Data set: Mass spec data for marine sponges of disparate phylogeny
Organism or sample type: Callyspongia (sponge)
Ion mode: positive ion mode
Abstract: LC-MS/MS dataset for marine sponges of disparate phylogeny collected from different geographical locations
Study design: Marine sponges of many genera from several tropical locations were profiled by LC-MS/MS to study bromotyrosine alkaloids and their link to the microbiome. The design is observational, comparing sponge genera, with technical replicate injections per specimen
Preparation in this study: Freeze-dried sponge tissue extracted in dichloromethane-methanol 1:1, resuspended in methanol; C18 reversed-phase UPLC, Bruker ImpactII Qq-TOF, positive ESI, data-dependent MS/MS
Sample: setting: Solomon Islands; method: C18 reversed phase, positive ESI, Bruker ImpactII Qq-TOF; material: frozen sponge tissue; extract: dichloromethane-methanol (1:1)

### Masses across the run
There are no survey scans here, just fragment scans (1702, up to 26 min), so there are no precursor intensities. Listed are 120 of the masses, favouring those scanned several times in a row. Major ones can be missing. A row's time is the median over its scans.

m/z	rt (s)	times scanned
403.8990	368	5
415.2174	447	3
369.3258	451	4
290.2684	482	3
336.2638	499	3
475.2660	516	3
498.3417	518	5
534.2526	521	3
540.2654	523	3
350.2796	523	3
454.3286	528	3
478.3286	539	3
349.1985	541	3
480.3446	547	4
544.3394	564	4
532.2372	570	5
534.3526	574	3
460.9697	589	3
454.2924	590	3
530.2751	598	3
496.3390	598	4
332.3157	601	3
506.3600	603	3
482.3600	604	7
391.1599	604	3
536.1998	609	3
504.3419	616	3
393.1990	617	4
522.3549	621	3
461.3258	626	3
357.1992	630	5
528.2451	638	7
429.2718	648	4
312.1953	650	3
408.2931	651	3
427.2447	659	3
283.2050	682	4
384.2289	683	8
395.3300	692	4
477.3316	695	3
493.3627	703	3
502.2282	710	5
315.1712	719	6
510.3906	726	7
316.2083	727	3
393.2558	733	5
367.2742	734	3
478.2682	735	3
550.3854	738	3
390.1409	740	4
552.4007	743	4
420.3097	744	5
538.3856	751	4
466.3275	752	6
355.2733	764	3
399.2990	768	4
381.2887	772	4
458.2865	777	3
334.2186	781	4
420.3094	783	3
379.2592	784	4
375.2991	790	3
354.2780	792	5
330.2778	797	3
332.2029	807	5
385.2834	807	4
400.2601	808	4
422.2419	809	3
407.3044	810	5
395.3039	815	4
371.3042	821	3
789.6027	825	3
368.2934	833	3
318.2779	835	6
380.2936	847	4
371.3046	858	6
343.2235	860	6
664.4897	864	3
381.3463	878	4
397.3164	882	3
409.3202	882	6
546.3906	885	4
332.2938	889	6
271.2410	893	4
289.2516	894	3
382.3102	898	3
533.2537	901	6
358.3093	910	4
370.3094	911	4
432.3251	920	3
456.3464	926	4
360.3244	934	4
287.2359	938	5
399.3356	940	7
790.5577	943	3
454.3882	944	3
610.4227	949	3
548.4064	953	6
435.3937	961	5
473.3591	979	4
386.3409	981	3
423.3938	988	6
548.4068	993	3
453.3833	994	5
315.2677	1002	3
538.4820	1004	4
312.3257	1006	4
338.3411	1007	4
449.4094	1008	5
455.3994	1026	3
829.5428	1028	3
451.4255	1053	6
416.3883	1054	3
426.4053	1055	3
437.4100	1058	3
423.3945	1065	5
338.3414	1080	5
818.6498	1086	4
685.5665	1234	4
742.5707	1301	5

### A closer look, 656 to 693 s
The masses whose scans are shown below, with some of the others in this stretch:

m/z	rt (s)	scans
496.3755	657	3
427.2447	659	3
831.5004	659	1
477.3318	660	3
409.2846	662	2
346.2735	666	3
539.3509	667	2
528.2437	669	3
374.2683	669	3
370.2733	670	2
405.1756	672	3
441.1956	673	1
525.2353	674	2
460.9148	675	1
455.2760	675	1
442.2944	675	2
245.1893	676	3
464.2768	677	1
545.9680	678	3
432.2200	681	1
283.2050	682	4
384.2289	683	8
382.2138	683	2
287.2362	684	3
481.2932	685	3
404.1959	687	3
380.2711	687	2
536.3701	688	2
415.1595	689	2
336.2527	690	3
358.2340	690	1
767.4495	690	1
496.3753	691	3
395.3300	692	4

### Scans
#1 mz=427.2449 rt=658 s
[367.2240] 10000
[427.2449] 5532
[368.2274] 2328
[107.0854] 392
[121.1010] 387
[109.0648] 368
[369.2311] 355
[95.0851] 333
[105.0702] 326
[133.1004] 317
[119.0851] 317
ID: Ion formula C24H36NaO5+; adduct and structure open.
Peak formulas, by exact mass: 367.2240 = C22H32NaO3+ (C2H4O2 lost); 427.2449 = C24H36NaO5+ (precursor)

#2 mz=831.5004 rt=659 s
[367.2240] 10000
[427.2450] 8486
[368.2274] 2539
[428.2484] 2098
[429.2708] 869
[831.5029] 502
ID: Ion formula C48H72NaO10+; adduct and structure open.
Peak formulas, by exact mass: 429.2708 = C19H41O10+; 831.5029 = C48H72NaO10+ (precursor)

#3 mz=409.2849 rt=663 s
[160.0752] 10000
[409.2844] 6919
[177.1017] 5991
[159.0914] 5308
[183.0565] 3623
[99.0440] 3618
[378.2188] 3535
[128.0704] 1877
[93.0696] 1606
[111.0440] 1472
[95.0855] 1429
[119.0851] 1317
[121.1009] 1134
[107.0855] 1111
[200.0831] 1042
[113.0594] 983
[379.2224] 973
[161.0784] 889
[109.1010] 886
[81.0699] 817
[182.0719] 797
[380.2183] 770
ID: Likely formula C26H36N2O2 ([M+H]+, ion C26H37N2O2+).
Peak formulas, by exact mass: 81.0699 = C6H9+; 93.0696 = C7H9+; 95.0855 = C7H11+; 99.0440 = C5H7O2+; 107.0855 = C8H11+; 109.1010 = C8H13+; 111.0440 = C6H7O2+; 113.0594 = C6H9O2+; 119.0851 = C9H11+; 121.1009 = C9H13+; 128.0704 = C6H10NO2+; 159.0914 = C10H11N2+; 160.0752 = C10H10NO+; 177.1017 = C10H13N2O+; 200.0831 = C13H12O2+•; 409.2844 = C26H37N2O2+ (precursor)

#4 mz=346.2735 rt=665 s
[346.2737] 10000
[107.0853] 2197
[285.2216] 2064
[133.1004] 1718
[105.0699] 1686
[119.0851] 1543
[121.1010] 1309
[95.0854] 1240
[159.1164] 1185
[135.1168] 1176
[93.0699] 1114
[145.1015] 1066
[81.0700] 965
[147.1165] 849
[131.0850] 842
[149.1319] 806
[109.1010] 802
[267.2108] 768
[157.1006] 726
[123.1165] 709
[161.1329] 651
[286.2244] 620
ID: Ion formula C22H36NO2+; adduct and structure open.
Peak formulas, by exact mass: 81.0700 = C6H9+; 93.0699 = C7H9+; 95.0854 = C7H11+; 105.0699 = C8H9+; 107.0853 = C8H11+; 109.1010 = C8H13+; 119.0851 = C9H11+; 121.1010 = C9H13+; 123.1165 = C9H15+; 131.0850 = C10H11+; 133.1004 = C10H13+; 135.1168 = C10H15+; 145.1015 = C11H13+; 147.1165 = C11H15+; 149.1319 = C11H17+; 157.1006 = C12H13+; 159.1164 = C12H15+; 161.1329 = C12H17+; 267.2108 = C20H27+; 285.2216 = C20H29O+ (C2H7NO lost); 346.2737 = C22H36NO2+ (precursor)

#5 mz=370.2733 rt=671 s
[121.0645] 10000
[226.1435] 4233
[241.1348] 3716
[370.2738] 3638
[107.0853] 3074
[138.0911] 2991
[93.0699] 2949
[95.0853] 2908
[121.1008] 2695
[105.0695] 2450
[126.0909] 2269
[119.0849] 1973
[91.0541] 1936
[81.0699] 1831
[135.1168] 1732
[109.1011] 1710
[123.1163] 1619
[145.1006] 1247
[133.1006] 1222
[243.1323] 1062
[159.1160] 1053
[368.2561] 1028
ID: Likely formula C24H35NO2 ([M+H]+, ion C24H36NO2+).
Peak formulas, by exact mass: 81.0699 = C6H9+; 91.0541 = C7H7+; 93.0699 = C7H9+; 95.0853 = C7H11+; 105.0695 = C8H9+; 107.0853 = C8H11+; 109.1011 = C8H13+; 119.0849 = C9H11+; 121.0645 = C8H9O+; 121.1008 = C9H13+; 123.1163 = C9H15+; 126.0909 = C7H12NO+; 133.1006 = C10H13+; 135.1168 = C10H15+; 138.0911 = C8H12NO+; 145.1006 = C11H13+; 159.1160 = C12H15+; 370.2738 = C24H36NO2+ (precursor)

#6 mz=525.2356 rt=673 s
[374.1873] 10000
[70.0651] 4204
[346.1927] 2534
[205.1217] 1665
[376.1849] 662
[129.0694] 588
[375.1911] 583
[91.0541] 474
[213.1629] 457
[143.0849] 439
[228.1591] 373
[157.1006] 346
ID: By mass alone: 129.0694 C10H9+, 70.0651 C4H8N+.

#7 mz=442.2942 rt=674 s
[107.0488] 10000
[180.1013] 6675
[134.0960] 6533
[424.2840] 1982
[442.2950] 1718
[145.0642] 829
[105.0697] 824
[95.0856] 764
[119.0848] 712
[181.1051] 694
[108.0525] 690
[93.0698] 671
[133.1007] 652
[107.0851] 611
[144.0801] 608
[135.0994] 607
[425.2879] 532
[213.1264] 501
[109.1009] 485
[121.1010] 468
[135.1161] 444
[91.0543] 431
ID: Ion formula C27H40NO4+; adduct and structure open. Likely class: Macrolide lactams.
Peak formulas, by exact mass: 91.0543 = C7H7+; 93.0698 = C7H9+; 95.0856 = C7H11+; 105.0697 = C8H9+; 107.0488 = C7H7O+; 107.0851 = C8H11+; 109.1009 = C8H13+; 119.0848 = C9H11+; 121.1010 = C9H13+; 133.1007 = C10H13+; 134.0960 = C9H12N+; 135.1161 = C10H15+; 144.0801 = C10H10N+; 145.0642 = C10H9O+; 180.1013 = C10H14NO2+; 213.1264 = C15H17O+; 424.2840 = C27H38NO3+ (H2O lost); 442.2950 = C27H40NO4+ (precursor)

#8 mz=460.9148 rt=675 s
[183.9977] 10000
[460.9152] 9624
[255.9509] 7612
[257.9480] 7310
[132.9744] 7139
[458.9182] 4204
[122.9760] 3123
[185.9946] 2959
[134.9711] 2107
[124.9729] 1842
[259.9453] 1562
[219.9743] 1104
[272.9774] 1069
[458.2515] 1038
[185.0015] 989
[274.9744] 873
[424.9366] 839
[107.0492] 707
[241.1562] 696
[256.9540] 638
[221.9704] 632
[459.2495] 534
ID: Likely inorganic or metal-containing ion.

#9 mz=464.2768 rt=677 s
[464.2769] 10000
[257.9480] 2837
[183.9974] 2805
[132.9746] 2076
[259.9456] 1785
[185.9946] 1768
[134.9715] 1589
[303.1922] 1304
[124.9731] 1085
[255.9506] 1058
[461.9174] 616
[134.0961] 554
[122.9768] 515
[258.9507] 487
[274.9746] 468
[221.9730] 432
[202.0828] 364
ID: Ion formula C27H39NNaO4+; adduct and structure open. This ion alone may not settle the call.

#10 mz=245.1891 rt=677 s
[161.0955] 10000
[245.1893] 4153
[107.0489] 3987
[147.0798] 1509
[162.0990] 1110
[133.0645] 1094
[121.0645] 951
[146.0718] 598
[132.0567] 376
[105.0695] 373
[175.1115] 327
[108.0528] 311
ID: Ion formula C17H25O+; adduct and structure open.
Peak formulas, by exact mass: 107.0489 = C7H7O+; 121.0645 = C8H9O+; 133.0645 = C9H9O+; 147.0798 = C10H11O+ (C7H14 lost); 161.0955 = C11H13O+ (C6H12 lost); 245.1893 = C17H25O+ (precursor)

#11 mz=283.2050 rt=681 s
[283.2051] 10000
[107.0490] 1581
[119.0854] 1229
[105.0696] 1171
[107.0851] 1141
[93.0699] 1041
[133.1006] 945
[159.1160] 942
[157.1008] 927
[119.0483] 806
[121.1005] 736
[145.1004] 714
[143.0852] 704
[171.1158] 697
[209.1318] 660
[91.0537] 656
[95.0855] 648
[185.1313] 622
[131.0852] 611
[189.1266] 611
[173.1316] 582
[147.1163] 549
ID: Ion formula C20H27O+; adduct and structure open.
Peak formulas, by exact mass: 91.0537 = C7H7+; 93.0699 = C7H9+; 95.0855 = C7H11+; 105.0696 = C8H9+; 107.0490 = C7H7O+; 107.0851 = C8H11+; 119.0483 = C8H7O+; 119.0854 = C9H11+; 121.1005 = C9H13+; 131.0852 = C10H11+; 133.1006 = C10H13+; 143.0852 = C11H11+; 145.1004 = C11H13+; 147.1163 = C11H15+; 157.1008 = C12H13+; 159.1160 = C12H15+; 171.1158 = C13H15+; 173.1316 = C13H17+; 185.1313 = C14H17+ (C6H10O lost); 189.1266 = C13H17O+ (C7H10 lost); 209.1318 = C16H17+ (C4H10O lost); 283.2051 = C20H27O+ (precursor)
Structure candidates, most likely first: 3,4-didehydroretinal, CC(C=CC=C(C)C=CC1=C(C)C=CCC1(C)C)=CC=O as [M+H]+ (0.11); 11-cis-3-hydroxyretinal, CC(C=CC=C(C)C=CC1=C(C)CC(O)CC1(C)C)=CC=O as [M+H-H2O]+ (0.03); 4-hydroxyretinal, CC(C=CC=C(C)C=CC1=C(C)C(O)CCC1(C)C)=CC=O as [M+H-H2O]+ (0.03); other (0.83)

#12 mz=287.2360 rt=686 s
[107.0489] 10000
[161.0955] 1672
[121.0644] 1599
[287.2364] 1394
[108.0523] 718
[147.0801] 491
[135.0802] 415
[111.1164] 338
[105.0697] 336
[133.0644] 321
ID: Ion formula C20H31O+; adduct and structure open.
Peak formulas, by exact mass: 107.0489 = C7H7O+; 121.0644 = C8H9O+; 135.0802 = C9H11O+; 147.0801 = C10H11O+; 161.0955 = C11H13O+; 287.2364 = C20H31O+ (precursor)
Structure candidates for C20H30O [M+H]+, most likely first: 14-Isopropylpodocarpa-8,11,13-trien-13-ol, CC(C)c1c(O)ccc2c1CCC1C(C)(C)CCCC21C (0.15); Ferruginol, CC(C)c1cc2c(cc1O)C1(C)CCCC(C)(C)C1CC2 (0.05); other (0.80)

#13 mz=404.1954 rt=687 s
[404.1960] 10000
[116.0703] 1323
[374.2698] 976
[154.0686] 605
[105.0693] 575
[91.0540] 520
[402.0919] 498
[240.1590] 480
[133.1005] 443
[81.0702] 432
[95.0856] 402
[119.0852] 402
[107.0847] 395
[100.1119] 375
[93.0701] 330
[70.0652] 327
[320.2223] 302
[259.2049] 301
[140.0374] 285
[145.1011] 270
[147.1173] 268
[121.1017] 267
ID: By mass alone: 147.1173 C11H15+, 145.1011 C11H13+, 133.1005 C10H13+, 121.1017 C9H13+, 119.0852 C9H11+, 116.0703 C5H10NO2+, 107.0847 C8H11+, 105.0693 C8H9+, 100.1119 C6H14N+, 95.0856 C7H11+, 93.0701 C7H9+, 91.0540 C7H7+, 81.0702 C6H9+, 70.0652 C4H8N+.

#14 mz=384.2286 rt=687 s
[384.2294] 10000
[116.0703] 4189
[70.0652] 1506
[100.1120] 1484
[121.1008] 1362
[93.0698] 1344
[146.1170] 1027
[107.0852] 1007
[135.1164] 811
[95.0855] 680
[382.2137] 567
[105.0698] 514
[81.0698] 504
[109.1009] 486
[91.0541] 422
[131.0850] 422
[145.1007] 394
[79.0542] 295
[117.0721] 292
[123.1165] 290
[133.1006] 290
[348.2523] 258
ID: By mass alone: 145.1007 C11H13+, 135.1164 C10H15+, 133.1006 C10H13+, 131.0850 C10H11+, 123.1165 C9H15+, 121.1008 C9H13+, 116.0703 C5H10NO2+, 109.1009 C8H13+, 107.0852 C8H11+, 105.0698 C8H9+, 100.1120 C6H14N+, 95.0855 C7H11+, 93.0698 C7H9+, 91.0541 C7H7+, 81.0698 C6H9+, 79.0542 C6H7+, 70.0652 C4H8N+. Formula candidates: C20H35NO4P+, score 0.20.

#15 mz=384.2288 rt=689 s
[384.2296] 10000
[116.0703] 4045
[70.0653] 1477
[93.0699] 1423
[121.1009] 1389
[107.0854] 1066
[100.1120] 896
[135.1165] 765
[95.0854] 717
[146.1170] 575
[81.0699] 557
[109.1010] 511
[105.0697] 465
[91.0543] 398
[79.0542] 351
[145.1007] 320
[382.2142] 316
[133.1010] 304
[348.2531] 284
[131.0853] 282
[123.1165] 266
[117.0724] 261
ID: By mass alone: 145.1007 C11H13+, 135.1165 C10H15+, 133.1010 C10H13+, 131.0853 C10H11+, 123.1165 C9H15+, 121.1009 C9H13+, 116.0703 C5H10NO2+, 109.1010 C8H13+, 107.0854 C8H11+, 105.0697 C8H9+, 100.1120 C6H14N+, 95.0854 C7H11+, 93.0699 C7H9+, 91.0543 C7H7+, 81.0699 C6H9+, 79.0542 C6H7+, 70.0653 C4H8N+. Formula candidates: C20H35NO4P+, score 0.20.

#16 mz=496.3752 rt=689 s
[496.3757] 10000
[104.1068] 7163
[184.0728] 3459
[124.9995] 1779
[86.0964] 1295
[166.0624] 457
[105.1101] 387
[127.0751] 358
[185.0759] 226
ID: Probably LPC O-17:0, C25H54NO6P, as [M+H]+.
Peak formulas, by exact mass: 86.0964 = C5H12N+; 104.1068 = C5H14NO+; 124.9995 = C2H6O4P+; 127.0751 = C7H11O2+; 166.0624 = C5H13NO3P+; 184.0728 = C5H15NO4P+; 496.3757 = C25H55NO6P+ (precursor)

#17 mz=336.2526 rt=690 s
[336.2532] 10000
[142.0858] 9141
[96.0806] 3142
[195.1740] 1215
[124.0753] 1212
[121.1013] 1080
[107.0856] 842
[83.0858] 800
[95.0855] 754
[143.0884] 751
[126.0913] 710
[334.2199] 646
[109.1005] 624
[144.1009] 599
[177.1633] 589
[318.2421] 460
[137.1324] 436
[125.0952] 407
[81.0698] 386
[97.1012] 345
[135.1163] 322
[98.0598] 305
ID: Ion formula C20H34NO3+; adduct and structure open.
Peak formulas, by exact mass: 81.0698 = C6H9+; 83.0858 = C6H11+; 95.0855 = C7H11+; 96.0806 = C6H10N+; 107.0856 = C8H11+; 109.1005 = C8H13+; 121.1013 = C9H13+; 124.0753 = C7H10NO+; 125.0952 = C8H13O+; 126.0913 = C7H12NO+; 137.1324 = C10H17+; 142.0858 = C7H12NO2+; 144.1009 = C7H14NO2+; 177.1633 = C13H21+; 195.1740 = C13H23O+; 318.2421 = C20H32NO2+ (H2O lost); 336.2532 = C20H34NO3+ (precursor)

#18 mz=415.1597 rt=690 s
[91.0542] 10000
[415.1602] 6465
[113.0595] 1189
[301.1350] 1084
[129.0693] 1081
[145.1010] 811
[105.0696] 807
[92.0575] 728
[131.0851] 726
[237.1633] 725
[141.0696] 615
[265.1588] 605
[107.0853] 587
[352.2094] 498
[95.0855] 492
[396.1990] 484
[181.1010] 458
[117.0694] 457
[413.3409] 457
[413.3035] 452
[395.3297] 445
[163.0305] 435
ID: Neutral losses: C12H20O10 to 91.0542. By mass alone: 145.1010 C11H13+, 141.0696 C11H9+, 131.0851 C10H11+, 129.0693 C10H9+, 107.0853 C8H11+, 105.0696 C8H9+, 91.0542 C7H7+. Formula candidates: C20H23N4O6+, score 0.14.

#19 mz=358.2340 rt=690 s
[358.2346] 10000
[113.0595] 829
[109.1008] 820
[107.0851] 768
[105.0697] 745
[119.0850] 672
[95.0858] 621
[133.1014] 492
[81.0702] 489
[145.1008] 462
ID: Tentative composition C20H33NNaO3+.
Peak formulas, by exact mass: 81.0702 = C6H9+; 95.0858 = C7H11+; 105.0697 = C8H9+; 107.0851 = C8H11+; 109.1008 = C8H13+; 113.0595 = C6H9O2+; 119.0850 = C9H11+; 133.1014 = C10H13+; 145.1008 = C11H13+; 358.2346 = C20H33NNaO3+ (precursor)

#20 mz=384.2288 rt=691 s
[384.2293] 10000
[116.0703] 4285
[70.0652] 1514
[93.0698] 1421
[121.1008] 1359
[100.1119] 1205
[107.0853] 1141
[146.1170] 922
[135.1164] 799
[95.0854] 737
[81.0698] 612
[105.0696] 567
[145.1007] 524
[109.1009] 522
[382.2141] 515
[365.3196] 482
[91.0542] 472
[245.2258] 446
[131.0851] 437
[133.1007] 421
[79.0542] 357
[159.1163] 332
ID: By mass alone: 159.1163 C12H15+, 145.1007 C11H13+, 135.1164 C10H15+, 133.1007 C10H13+, 131.0851 C10H11+, 121.1008 C9H13+, 116.0703 C5H10NO2+, 109.1009 C8H13+, 107.0853 C8H11+, 105.0696 C8H9+, 100.1119 C6H14N+, 95.0854 C7H11+, 93.0698 C7H9+, 91.0542 C7H7+, 81.0698 C6H9+, 79.0542 C6H7+, 70.0652 C4H8N+. Formula candidates: C20H35NO4P+, score 0.14.

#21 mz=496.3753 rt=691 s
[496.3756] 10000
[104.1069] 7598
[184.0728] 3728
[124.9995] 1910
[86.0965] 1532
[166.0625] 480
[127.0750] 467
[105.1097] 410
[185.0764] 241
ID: Probably LPC O-17:0, C25H54NO6P, as [M+H]+.
Peak formulas, by exact mass: 86.0965 = C5H12N+; 104.1069 = C5H14NO+; 124.9995 = C2H6O4P+; 127.0750 = C7H11O2+; 166.0625 = C5H13NO3P+; 184.0728 = C5H15NO4P+; 496.3756 = C25H55NO6P+ (precursor)

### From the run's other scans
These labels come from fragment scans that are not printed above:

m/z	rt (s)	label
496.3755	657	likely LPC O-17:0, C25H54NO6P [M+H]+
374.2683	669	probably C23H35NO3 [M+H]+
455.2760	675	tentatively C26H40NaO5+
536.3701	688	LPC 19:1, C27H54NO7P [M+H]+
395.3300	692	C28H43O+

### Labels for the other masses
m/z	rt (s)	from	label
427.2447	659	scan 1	C24H36NaO5+
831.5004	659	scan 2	C48H72NaO10+
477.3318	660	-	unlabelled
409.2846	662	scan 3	probably C26H36N2O2 [M+H]+
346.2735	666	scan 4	C22H36NO2+
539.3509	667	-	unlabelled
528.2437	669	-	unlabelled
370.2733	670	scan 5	probably C24H35NO2 [M+H]+
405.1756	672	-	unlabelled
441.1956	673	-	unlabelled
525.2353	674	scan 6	unlabelled
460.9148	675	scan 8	probably an inorganic or metal-containing ion
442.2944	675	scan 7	C27H40NO4+
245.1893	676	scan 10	C17H25O+
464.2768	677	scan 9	probably C27H39NNaO4+
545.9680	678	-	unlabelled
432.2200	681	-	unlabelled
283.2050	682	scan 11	C20H27O+
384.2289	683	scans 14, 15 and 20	unlabelled
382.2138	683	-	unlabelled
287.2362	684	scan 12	C20H31O+
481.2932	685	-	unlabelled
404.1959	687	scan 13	unlabelled
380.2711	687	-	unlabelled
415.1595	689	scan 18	unlabelled
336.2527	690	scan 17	C20H34NO3+
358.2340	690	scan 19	tentatively C20H33NNaO3+
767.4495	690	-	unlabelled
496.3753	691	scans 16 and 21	likely LPC O-17:0, C25H54NO6P [M+H]+